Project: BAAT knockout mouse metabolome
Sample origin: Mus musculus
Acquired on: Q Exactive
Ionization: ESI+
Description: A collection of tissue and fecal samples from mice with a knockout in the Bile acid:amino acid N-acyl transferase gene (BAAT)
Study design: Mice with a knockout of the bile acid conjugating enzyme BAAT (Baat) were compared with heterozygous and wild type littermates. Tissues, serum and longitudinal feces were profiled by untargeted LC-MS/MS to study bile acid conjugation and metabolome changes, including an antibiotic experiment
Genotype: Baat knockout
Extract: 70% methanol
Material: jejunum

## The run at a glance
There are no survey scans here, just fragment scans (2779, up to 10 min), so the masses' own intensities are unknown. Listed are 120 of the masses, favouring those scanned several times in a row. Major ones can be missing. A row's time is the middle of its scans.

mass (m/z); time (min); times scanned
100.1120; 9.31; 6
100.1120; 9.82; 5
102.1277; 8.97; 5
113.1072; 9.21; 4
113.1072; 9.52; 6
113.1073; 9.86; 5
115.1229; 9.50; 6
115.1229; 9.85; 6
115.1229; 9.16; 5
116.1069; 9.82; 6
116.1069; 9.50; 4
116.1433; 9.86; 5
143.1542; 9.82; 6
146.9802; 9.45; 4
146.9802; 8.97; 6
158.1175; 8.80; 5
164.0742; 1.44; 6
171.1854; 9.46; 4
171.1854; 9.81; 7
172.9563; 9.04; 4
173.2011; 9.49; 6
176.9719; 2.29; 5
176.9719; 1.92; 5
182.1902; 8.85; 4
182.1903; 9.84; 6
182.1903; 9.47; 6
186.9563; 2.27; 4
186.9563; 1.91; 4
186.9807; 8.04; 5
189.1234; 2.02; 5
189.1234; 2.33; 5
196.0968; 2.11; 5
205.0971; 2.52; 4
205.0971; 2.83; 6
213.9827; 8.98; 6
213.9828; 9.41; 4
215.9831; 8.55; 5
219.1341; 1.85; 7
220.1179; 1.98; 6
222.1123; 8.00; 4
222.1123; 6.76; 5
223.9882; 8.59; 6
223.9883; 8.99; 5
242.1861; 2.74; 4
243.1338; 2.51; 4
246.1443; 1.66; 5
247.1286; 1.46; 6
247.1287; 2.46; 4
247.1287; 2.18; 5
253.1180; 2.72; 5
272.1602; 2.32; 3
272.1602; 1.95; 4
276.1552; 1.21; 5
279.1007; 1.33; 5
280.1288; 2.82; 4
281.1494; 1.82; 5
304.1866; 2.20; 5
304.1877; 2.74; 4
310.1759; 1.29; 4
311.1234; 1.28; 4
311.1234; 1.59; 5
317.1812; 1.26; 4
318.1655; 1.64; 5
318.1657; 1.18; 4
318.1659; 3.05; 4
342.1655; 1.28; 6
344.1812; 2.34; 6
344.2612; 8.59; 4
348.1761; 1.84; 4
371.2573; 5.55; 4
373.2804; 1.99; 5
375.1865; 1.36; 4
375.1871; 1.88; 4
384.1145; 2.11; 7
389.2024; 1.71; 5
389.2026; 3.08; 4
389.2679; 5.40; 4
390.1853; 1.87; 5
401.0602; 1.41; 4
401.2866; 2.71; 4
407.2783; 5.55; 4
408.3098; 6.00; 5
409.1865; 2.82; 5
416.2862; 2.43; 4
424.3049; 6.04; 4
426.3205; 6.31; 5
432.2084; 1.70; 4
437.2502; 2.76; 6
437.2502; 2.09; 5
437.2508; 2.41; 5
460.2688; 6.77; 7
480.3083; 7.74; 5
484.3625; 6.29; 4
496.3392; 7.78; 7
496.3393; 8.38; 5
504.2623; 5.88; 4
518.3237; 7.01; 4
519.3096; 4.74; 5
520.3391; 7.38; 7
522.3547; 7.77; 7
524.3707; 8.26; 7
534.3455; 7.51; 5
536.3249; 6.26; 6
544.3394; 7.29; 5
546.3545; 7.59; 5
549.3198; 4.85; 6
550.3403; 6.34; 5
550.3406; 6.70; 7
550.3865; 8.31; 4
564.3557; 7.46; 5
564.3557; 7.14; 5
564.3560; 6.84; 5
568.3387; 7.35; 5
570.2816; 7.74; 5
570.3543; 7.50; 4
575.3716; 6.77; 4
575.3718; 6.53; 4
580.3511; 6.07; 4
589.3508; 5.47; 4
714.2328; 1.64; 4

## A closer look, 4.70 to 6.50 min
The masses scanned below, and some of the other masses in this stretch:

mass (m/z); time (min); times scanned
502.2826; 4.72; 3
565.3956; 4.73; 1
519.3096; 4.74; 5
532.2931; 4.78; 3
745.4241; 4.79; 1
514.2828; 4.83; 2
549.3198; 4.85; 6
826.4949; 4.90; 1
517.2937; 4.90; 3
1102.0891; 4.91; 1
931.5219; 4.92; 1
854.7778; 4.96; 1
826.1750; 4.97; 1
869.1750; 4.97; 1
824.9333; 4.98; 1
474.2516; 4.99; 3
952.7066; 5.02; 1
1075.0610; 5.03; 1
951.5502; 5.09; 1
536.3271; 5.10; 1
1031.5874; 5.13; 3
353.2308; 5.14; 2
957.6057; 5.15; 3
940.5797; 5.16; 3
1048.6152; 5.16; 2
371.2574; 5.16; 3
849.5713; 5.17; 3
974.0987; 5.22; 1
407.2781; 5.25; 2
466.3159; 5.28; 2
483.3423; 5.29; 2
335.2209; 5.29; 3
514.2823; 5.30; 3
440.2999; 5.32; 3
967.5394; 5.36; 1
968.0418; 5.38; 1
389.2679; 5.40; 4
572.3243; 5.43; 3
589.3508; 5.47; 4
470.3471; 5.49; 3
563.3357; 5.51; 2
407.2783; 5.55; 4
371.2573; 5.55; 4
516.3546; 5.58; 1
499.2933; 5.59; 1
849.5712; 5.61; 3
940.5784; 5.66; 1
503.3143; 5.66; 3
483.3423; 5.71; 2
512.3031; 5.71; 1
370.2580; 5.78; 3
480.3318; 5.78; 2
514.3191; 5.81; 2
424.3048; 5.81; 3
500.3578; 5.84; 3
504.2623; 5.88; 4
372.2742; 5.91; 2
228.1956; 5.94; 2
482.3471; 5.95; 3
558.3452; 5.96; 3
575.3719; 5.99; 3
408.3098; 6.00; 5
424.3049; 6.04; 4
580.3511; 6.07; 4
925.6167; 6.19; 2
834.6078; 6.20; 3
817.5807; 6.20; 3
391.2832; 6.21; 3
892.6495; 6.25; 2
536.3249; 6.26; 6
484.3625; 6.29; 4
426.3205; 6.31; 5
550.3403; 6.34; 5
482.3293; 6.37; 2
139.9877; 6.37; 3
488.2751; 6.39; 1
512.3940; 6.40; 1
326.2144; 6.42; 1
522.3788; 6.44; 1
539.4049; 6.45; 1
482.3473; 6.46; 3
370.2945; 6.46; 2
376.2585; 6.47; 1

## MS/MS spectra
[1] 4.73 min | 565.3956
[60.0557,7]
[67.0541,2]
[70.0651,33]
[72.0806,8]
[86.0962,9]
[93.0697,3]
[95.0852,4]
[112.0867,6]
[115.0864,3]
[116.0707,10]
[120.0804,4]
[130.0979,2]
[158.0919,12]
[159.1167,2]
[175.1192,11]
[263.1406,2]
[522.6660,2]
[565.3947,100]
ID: [M+H]+ of C30H52N4O6; probably Arg-CA, CC(CCC(=O)NC(CCCNC(=N)N)C(=O)O)C1CCC2C3C(O)CC4CC(O)CCC4(C)C3CC(O)C12C or a near isomer. Confidence 0.89. Likely class: Steroids and steroid derivatives.

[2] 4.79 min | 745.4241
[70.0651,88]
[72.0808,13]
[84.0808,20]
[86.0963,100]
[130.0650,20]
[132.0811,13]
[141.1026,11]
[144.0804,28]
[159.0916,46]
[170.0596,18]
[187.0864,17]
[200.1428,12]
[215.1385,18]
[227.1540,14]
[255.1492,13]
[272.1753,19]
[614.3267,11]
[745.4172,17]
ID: Best ion formula, uncertain: C36H57N8O9+. Confidence 0.53.

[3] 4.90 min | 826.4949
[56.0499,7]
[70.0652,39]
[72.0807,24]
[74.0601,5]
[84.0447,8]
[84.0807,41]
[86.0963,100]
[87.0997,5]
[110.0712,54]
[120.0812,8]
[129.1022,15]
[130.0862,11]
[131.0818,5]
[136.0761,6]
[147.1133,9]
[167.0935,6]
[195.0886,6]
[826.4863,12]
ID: Fragments with one fitting formula: 110.0712 C5H8N3+, 86.0963 C5H12N+, 84.0807 C5H10N+, 72.0807 C4H10N+, 70.0652 C4H8N+. Possible markers: 110.0712 (histidine immonium), 86.0963 (leucine or isoleucine immonium), 84.0807 (lysine or pipecolate immonium).

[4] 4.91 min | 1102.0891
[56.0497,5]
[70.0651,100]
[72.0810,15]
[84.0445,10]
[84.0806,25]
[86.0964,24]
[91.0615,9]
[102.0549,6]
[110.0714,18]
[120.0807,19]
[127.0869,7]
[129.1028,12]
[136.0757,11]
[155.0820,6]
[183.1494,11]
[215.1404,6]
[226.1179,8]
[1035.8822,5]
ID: Fragments with one fitting formula: 120.0807 C8H10N+, 110.0714 C5H8N3+, 86.0964 C5H12N+, 84.0806 C5H10N+, 70.0651 C4H8N+. Possible markers: 120.0807 (phenylalanine immonium), 110.0714 (histidine immonium), 86.0964 (leucine or isoleucine immonium).

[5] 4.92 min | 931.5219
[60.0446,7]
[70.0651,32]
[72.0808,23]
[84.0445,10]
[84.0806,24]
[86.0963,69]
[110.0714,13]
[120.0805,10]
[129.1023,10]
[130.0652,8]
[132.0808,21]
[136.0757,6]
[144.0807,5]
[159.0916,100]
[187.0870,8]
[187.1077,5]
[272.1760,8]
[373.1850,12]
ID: Likely formula C44H70N10O12 ([M+H]+, ion C44H71N10O12+). This scan alone may not settle the call. Confidence 0.71.
Chance of each structure for C44H70N10O12 [M+H]+: CC(C)CC(NC(=O)C(CC(C)C)NC(=O)C(CO)NC(=O)CNC(=O)CNC(=O)C(CC(C)C)NC(=O)C(Cc1c[nH]c2ccccc12)NC(=O)C(NC(=O)C(N)CO)C(C)C)C(=O)O 0.14 | none of these 0.86

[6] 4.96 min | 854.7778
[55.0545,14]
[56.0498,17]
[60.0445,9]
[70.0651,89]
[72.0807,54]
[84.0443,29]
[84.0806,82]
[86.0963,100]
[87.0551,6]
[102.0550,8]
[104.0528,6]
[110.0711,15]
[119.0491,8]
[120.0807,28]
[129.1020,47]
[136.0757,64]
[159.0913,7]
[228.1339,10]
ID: Fragments with one fitting formula: 136.0757 C8H10NO+, 86.0963 C5H12N+, 84.0806 C5H10N+, 72.0807 C4H10N+, 70.0651 C4H8N+. Possible markers: 136.0757 (tyrosine immonium), 86.0963 (leucine or isoleucine immonium), 84.0806 (lysine or pipecolate immonium).

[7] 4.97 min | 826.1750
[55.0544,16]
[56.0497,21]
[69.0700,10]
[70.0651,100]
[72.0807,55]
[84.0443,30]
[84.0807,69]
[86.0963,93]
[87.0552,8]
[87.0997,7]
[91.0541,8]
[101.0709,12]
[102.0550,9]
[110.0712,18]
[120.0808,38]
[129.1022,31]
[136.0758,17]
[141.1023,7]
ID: Fragments with one fitting formula: 120.0808 C8H10N+, 86.0963 C5H12N+, 84.0807 C5H10N+, 72.0807 C4H10N+, 70.0651 C4H8N+. Possible markers: 120.0808 (phenylalanine immonium), 86.0963 (leucine or isoleucine immonium), 84.0807 (lysine or pipecolate immonium).

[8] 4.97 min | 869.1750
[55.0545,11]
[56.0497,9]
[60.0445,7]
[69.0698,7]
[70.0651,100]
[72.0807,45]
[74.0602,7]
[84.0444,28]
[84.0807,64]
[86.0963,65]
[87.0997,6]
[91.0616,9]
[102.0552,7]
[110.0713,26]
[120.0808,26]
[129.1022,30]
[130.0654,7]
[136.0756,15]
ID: Fragments with one fitting formula: 129.1022 C6H13N2O+, 86.0963 C5H12N+, 84.0807 C5H10N+, 72.0807 C4H10N+, 70.0651 C4H8N+. Possible markers: 86.0963 (leucine or isoleucine immonium), 84.0807 (lysine or pipecolate immonium), 70.0651 (proline immonium).

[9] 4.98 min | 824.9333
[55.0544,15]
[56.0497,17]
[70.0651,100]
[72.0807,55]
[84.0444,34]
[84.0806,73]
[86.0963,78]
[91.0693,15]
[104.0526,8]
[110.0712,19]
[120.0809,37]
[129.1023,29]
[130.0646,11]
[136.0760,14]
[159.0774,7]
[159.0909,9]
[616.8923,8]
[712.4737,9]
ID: Fragments with one fitting formula: 120.0809 C8H10N+, 86.0963 C5H12N+, 84.0806 C5H10N+, 72.0807 C4H10N+, 70.0651 C4H8N+. Possible markers: 120.0809 (phenylalanine immonium), 86.0963 (leucine or isoleucine immonium), 84.0806 (lysine or pipecolate immonium).

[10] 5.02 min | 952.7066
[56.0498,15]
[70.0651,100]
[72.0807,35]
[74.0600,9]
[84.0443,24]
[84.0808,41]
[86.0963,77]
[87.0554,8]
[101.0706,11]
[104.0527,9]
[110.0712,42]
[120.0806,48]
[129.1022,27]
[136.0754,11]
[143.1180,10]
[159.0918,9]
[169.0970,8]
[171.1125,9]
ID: Fragments with one fitting formula: 120.0806 C8H10N+, 110.0712 C5H8N3+, 86.0963 C5H12N+, 84.0808 C5H10N+, 70.0651 C4H8N+. Possible markers: 120.0806 (phenylalanine immonium), 110.0712 (histidine immonium), 86.0963 (leucine or isoleucine immonium).

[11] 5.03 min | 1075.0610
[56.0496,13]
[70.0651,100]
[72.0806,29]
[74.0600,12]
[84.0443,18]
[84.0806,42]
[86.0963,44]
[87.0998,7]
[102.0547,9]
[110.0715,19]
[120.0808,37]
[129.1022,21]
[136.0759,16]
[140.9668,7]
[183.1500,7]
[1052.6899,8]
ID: Fragments with one fitting formula: 120.0808 C8H10N+, 86.0963 C5H12N+, 84.0806 C5H10N+, 72.0806 C4H10N+, 70.0651 C4H8N+. Possible markers: 120.0808 (phenylalanine immonium), 86.0963 (leucine or isoleucine immonium), 84.0806 (lysine or pipecolate immonium).

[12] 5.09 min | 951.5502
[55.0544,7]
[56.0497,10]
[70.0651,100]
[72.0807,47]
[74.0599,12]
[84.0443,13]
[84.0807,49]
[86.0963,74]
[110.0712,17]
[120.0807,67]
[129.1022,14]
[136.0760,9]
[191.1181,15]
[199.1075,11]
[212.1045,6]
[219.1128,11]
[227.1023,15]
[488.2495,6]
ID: Fragments with one fitting formula: 120.0807 C8H10N+, 86.0963 C5H12N+, 84.0807 C5H10N+, 72.0807 C4H10N+, 70.0651 C4H8N+. Possible markers: 120.0807 (phenylalanine immonium), 86.0963 (leucine or isoleucine immonium), 84.0807 (lysine or pipecolate immonium).

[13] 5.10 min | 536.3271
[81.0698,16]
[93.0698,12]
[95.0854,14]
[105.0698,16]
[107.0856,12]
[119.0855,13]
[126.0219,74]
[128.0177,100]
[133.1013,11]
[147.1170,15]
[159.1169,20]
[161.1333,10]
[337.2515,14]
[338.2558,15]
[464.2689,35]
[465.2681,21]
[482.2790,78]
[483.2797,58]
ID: Fragments with one fitting formula: 159.1169 C12H15+, 147.1170 C11H15+, 105.0698 C8H9+, 95.0854 C7H11+, 81.0698 C6H9+.

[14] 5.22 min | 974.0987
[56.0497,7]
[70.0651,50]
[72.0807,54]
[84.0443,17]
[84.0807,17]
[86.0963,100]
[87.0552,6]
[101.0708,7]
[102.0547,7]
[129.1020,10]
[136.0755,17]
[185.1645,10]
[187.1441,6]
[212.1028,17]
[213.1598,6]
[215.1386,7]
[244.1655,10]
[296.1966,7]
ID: Fragments with one fitting formula: 136.0755 C8H10NO+, 86.0963 C5H12N+, 84.0443 C4H6NO+, 72.0807 C4H10N+, 70.0651 C4H8N+. Possible markers: 136.0755 (tyrosine immonium), 86.0963 (leucine or isoleucine immonium), 84.0443 (glutamate or glutamine fragment).

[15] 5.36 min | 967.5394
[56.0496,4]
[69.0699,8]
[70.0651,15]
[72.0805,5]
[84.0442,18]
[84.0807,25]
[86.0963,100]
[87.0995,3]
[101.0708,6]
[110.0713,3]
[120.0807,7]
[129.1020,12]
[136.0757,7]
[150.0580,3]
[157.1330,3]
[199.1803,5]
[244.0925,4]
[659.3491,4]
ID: Fragments with one fitting formula: 129.1020 C6H13N2O+, 86.0963 C5H12N+, 84.0807 C5H10N+, 84.0442 C4H6NO+, 70.0651 C4H8N+. Possible markers: 86.0963 (leucine or isoleucine immonium), 84.0807 (lysine or pipecolate immonium), 84.0442 (glutamate or glutamine fragment).

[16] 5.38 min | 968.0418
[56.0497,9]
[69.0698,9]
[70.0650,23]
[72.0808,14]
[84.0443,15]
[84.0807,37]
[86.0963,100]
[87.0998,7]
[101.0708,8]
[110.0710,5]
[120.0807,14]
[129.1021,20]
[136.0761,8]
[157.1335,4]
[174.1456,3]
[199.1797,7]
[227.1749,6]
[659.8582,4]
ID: Fragments with one fitting formula: 129.1021 C6H13N2O+, 86.0963 C5H12N+, 84.0807 C5H10N+, 84.0443 C4H6NO+, 70.0650 C4H8N+. Possible markers: 86.0963 (leucine or isoleucine immonium), 84.0807 (lysine or pipecolate immonium), 70.0650 (proline immonium).

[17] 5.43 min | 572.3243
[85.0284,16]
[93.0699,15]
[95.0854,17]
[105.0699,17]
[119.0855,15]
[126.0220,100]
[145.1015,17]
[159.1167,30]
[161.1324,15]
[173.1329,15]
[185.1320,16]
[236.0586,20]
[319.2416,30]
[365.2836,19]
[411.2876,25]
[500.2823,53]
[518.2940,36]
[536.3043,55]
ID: Best ion formula, uncertain: C29H50NO8S+. Confidence 0.69. Likely class: Steroids and steroid derivatives.

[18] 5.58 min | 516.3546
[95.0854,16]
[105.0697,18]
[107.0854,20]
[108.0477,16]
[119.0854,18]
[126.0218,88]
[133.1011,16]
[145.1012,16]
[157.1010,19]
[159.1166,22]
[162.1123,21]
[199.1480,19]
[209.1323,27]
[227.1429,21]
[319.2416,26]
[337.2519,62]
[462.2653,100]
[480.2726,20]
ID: Best ion formula, uncertain: C27H51N2O5S+. What was isolated is the M+1 isotope of that ion. Confidence 0.67.

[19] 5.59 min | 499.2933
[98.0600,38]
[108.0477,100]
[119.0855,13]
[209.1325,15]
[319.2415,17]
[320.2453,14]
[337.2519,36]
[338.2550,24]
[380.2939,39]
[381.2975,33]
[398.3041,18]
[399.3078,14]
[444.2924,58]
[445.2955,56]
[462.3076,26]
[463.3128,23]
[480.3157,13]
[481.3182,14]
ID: Fragments with one fitting formula: 119.0855 C9H11+, 98.0600 C5H8NO+.

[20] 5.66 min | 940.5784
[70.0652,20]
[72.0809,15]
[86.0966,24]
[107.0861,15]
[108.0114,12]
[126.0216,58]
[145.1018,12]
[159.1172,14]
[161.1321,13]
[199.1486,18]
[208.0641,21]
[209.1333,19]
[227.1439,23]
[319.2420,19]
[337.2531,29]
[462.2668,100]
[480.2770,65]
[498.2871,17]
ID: Fragments with one fitting formula: 161.1321 C12H17+, 159.1172 C12H15+, 86.0966 C5H12N+, 72.0809 C4H10N+, 70.0652 C4H8N+. Possible markers: 86.0966 (leucine or isoleucine immonium), 70.0652 (proline immonium).

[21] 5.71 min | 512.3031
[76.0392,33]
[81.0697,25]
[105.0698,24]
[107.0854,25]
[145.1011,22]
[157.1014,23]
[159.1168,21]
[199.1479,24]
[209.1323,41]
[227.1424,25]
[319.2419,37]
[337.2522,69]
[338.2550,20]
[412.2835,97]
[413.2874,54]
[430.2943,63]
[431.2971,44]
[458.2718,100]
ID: [M+H]+ of C27H45NO6S; probably Cys-CA, CC(CCC(=O)NC(CS)C(=O)O)C1CCC2C3C(O)CC4CC(O)CCC4(C)C3CC(O)C12C or a near isomer. Confidence 0.87. Likely class: Steroids and steroid derivatives.
Chance of each structure for C27H45NO6S [M+H]+: Cys-CA, CC(CCC(=O)NC(CS)C(=O)O)C1CCC2C3C(O)CC4CC(O)CCC4(C)C3CC(O)C12C 0.30 | none of these 0.70

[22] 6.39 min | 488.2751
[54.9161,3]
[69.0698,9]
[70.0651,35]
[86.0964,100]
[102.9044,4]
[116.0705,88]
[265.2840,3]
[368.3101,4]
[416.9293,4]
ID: Likely formula C26H37N3O6 ([M+H]+, ion C26H38N3O6+). Confidence 0.81.
Chance of each structure for C26H37N3O6 [M+H]+: CCC(C)C(NC(=O)C(=O)Cc1ccccc1)C(=O)NC(C(=O)N1CCCC1C(=O)O)C(C)CC (in silico) 0.09 | CCC(C)C(NC(=O)C(CC(C)C)NC(=O)C(=O)Cc1ccccc1)C(=O)N1CCCC1C(=O)O (in silico) 0.03 | none of these 0.88

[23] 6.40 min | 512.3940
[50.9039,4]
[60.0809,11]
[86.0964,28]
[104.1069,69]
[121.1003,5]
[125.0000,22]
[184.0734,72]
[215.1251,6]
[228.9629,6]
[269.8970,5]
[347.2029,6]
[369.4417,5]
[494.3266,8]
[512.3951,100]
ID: Fragments with one fitting formula: 104.1069 C5H14NO+, 86.0964 C5H12N+, 60.0809 C3H10N+. Possible markers: 104.1069 (choline).

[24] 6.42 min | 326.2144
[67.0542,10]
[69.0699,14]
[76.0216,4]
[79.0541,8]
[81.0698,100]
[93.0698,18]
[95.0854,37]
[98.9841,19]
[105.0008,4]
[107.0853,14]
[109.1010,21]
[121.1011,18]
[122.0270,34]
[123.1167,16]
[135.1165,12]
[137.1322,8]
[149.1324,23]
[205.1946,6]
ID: Likely S-farnesylcysteine, CC(C)=CCCC(C)=CCCC(C)=CCSCC(N)C(=O)O (C18H31NO2S, [M+H]+). Confidence 0.70.
Chance of each structure for C18H31NO2S [M+H]+: S-farnesylcysteine, CC(C)=CCCC(C)=CCCC(C)=CCSCC(N)C(=O)O 0.70 | CC(C)=CCCC(C)=CCCC(C)=CCNC(CS)C(=O)O 0.08 | none of these 0.22

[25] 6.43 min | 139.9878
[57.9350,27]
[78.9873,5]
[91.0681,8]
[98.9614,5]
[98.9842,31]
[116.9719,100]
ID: Likely inorganic or metal-containing ion. Confidence 0.80.

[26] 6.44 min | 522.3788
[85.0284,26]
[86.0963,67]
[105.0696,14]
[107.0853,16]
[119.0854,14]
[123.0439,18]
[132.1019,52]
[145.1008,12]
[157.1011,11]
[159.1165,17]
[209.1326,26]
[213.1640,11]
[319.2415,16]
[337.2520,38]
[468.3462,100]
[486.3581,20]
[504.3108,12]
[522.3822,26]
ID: [M+H]+ of C30H51NO6; probably Leucocholic acid, CC(C)CC(NC(=O)CCC(C)C1CCC2C3C(O)CC4CC(O)CCC4(C)C3CC(O)C12C)C(=O)O or a near isomer. Confidence 0.90.

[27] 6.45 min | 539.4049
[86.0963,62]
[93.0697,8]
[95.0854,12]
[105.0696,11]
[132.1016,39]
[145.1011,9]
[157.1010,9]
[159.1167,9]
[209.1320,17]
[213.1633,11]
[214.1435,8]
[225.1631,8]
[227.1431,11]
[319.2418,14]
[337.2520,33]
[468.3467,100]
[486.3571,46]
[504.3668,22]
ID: Appears at about the same time as scan 26, and together they fit one molecule, C30H51NO6, as [M+H]+ there and [M+NH4]+ here. [M+NH4]+ of C30H51NO6; probably Leucocholic acid, CC(C)CC(NC(=O)CCC(C)C1CCC2C3C(O)CC4CC(O)CCC4(C)C3CC(O)C12C)C(=O)O or a near isomer. Confidence 0.81.

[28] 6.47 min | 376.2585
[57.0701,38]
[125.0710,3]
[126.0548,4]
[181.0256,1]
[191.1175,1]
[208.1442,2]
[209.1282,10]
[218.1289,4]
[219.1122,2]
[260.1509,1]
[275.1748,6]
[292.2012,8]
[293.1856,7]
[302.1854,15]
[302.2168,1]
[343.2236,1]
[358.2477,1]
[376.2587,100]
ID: Likely CC(C)(C)C(=O)Nc1cc(NC(=O)C(C)(C)C)cc(NC(=O)C(C)(C)C)c1 (C21H33N3O3, [M+H]+). Confidence 0.75.
Chance of each structure for C21H33N3O3 [M+H]+: CC(C)(C)C(=O)Nc1cc(NC(=O)C(C)(C)C)cc(NC(=O)C(C)(C)C)c1 0.75 | none of these 0.25

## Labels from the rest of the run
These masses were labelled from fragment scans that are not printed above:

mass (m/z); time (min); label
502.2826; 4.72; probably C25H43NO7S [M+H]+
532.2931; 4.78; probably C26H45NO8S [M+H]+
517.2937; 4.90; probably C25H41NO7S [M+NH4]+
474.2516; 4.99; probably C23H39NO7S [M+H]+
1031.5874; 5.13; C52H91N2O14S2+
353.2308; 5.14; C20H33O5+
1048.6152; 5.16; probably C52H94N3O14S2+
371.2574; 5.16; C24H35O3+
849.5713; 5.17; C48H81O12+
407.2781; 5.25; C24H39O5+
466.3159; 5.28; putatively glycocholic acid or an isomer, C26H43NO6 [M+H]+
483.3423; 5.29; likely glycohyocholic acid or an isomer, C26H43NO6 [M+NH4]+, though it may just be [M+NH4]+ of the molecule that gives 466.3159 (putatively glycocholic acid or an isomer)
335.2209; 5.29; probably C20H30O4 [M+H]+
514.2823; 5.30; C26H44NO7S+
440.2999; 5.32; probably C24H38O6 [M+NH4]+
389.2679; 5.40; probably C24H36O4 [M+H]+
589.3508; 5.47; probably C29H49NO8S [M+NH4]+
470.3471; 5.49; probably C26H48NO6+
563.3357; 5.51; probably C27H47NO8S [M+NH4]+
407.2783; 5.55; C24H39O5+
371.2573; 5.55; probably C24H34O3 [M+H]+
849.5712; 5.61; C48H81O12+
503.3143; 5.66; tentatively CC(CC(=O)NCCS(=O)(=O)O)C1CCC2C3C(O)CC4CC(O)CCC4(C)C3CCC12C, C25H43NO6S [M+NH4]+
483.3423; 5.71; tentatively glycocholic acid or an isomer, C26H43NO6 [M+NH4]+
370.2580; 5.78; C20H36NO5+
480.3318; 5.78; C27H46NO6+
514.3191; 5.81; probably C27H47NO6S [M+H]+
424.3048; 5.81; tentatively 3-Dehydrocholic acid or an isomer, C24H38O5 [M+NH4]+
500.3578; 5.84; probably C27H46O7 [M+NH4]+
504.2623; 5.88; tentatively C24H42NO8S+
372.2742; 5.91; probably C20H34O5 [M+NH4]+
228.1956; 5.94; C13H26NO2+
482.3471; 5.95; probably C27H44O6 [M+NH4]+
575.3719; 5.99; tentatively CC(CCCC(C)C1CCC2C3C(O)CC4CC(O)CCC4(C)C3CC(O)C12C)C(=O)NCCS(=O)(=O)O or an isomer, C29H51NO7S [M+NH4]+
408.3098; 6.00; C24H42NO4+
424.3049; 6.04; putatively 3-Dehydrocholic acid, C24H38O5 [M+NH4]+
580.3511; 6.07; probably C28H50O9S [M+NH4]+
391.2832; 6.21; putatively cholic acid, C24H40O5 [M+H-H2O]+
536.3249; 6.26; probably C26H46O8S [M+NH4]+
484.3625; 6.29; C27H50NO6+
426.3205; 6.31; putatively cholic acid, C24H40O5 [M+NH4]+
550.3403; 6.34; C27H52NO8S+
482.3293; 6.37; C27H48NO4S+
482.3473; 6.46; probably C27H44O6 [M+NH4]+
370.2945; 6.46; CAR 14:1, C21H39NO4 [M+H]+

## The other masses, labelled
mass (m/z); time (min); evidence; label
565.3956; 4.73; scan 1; likely Arg-CA or an isomer, C30H52N4O6 [M+H]+
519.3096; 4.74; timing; probably [M+NH4]+ of the molecule that gives 502.2826 (C25H43NO7S)
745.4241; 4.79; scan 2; tentatively C36H57N8O9+
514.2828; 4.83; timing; probably [M+H-H2O]+ of the molecule that gives 532.2931 (C26H45NO8S)
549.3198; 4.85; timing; probably [M+NH4]+ of the molecule that gives 532.2931 (C26H45NO8S)
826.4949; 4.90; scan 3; unknown
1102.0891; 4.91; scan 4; unknown
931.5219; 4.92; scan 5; probably C44H70N10O12 [M+H]+
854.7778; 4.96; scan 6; unknown
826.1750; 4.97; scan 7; unknown
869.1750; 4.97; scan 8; unknown
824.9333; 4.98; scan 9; unknown
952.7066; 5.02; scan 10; unknown
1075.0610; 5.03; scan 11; unknown
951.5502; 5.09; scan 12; unknown
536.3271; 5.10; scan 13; unknown
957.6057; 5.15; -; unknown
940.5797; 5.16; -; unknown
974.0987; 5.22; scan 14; unknown
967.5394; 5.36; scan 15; unknown
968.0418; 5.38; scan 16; unknown
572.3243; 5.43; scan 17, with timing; probably [M+H]+ of the molecule that gives 589.3508 (C29H49NO8S)
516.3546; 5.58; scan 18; perhaps an isotope peak of C27H51N2O5S+
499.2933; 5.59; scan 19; unknown
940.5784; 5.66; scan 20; unknown
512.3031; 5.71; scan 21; likely Cys-CA or an isomer, C27H45NO6S [M+H]+
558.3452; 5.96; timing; probably [M+H]+ of the molecule that gives 575.3719 (C29H51NO7S)
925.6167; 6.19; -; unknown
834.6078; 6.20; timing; probably [2M+NH4]+ of the molecule that gives 391.2832 (putatively cholic acid)
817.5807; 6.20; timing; probably [2M+H]+ of the molecule that gives 391.2832 (putatively cholic acid)
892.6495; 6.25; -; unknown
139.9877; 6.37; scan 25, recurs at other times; probably an inorganic or metal-containing ion (perhaps background, or a peak's tail)
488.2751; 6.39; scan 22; probably C26H37N3O6 [M+H]+
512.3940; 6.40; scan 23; unknown
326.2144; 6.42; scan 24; likely S-farnesylcysteine, C18H31NO2S [M+H]+
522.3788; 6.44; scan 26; likely Leucocholic acid or an isomer, C30H51NO6 [M+H]+
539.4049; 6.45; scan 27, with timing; probably [M+NH4]+ of the molecule that gives 522.3788 (likely Leucocholic acid or an isomer)
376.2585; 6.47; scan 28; likely CC(C)(C)C(=O)Nc1cc(NC(=O)C(C)(C)C)cc(NC(=O)C(C)(C)C)c1, C21H33N3O3 [M+H]+, usually a lab contaminant

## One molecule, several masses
- At 4.72 min, 2 masses probably come from one molecule, C25H43NO7S: 502.2826 [M+H]+ and 519.3096 [M+NH4]+.
- At 4.78 min, 3 masses probably come from one molecule, C26H45NO8S: 532.2931 [M+H]+, 549.3198 [M+NH4]+ and 514.2828 [M+H-H2O]+.
- At 5.47 min, 2 masses probably come from one molecule, C29H49NO8S: 589.3508 [M+NH4]+ and 572.3243 [M+H]+.
- At 5.99 min, 2 masses probably come from one molecule, tentatively CC(CCCC(C)C1CCC2C3C(O)CC4CC(O)CCC4(C)C3CC(O)C12C)C(=O)NCCS(=O)(=O)O or an isomer (C29H51NO7S): 575.3719 [M+NH4]+ and 558.3452 [M+H]+.
- At 6.21 min, 3 masses probably come from one molecule, putatively cholic acid (C24H40O5): 391.2832 [M+H-H2O]+, 817.5807 [2M+H]+ and 834.6078 [2M+NH4]+.
- At 6.44 min, 2 masses probably come from one molecule, likely Leucocholic acid or an isomer (C30H51NO6): 522.3788 [M+H]+ and 539.4049 [M+NH4]+.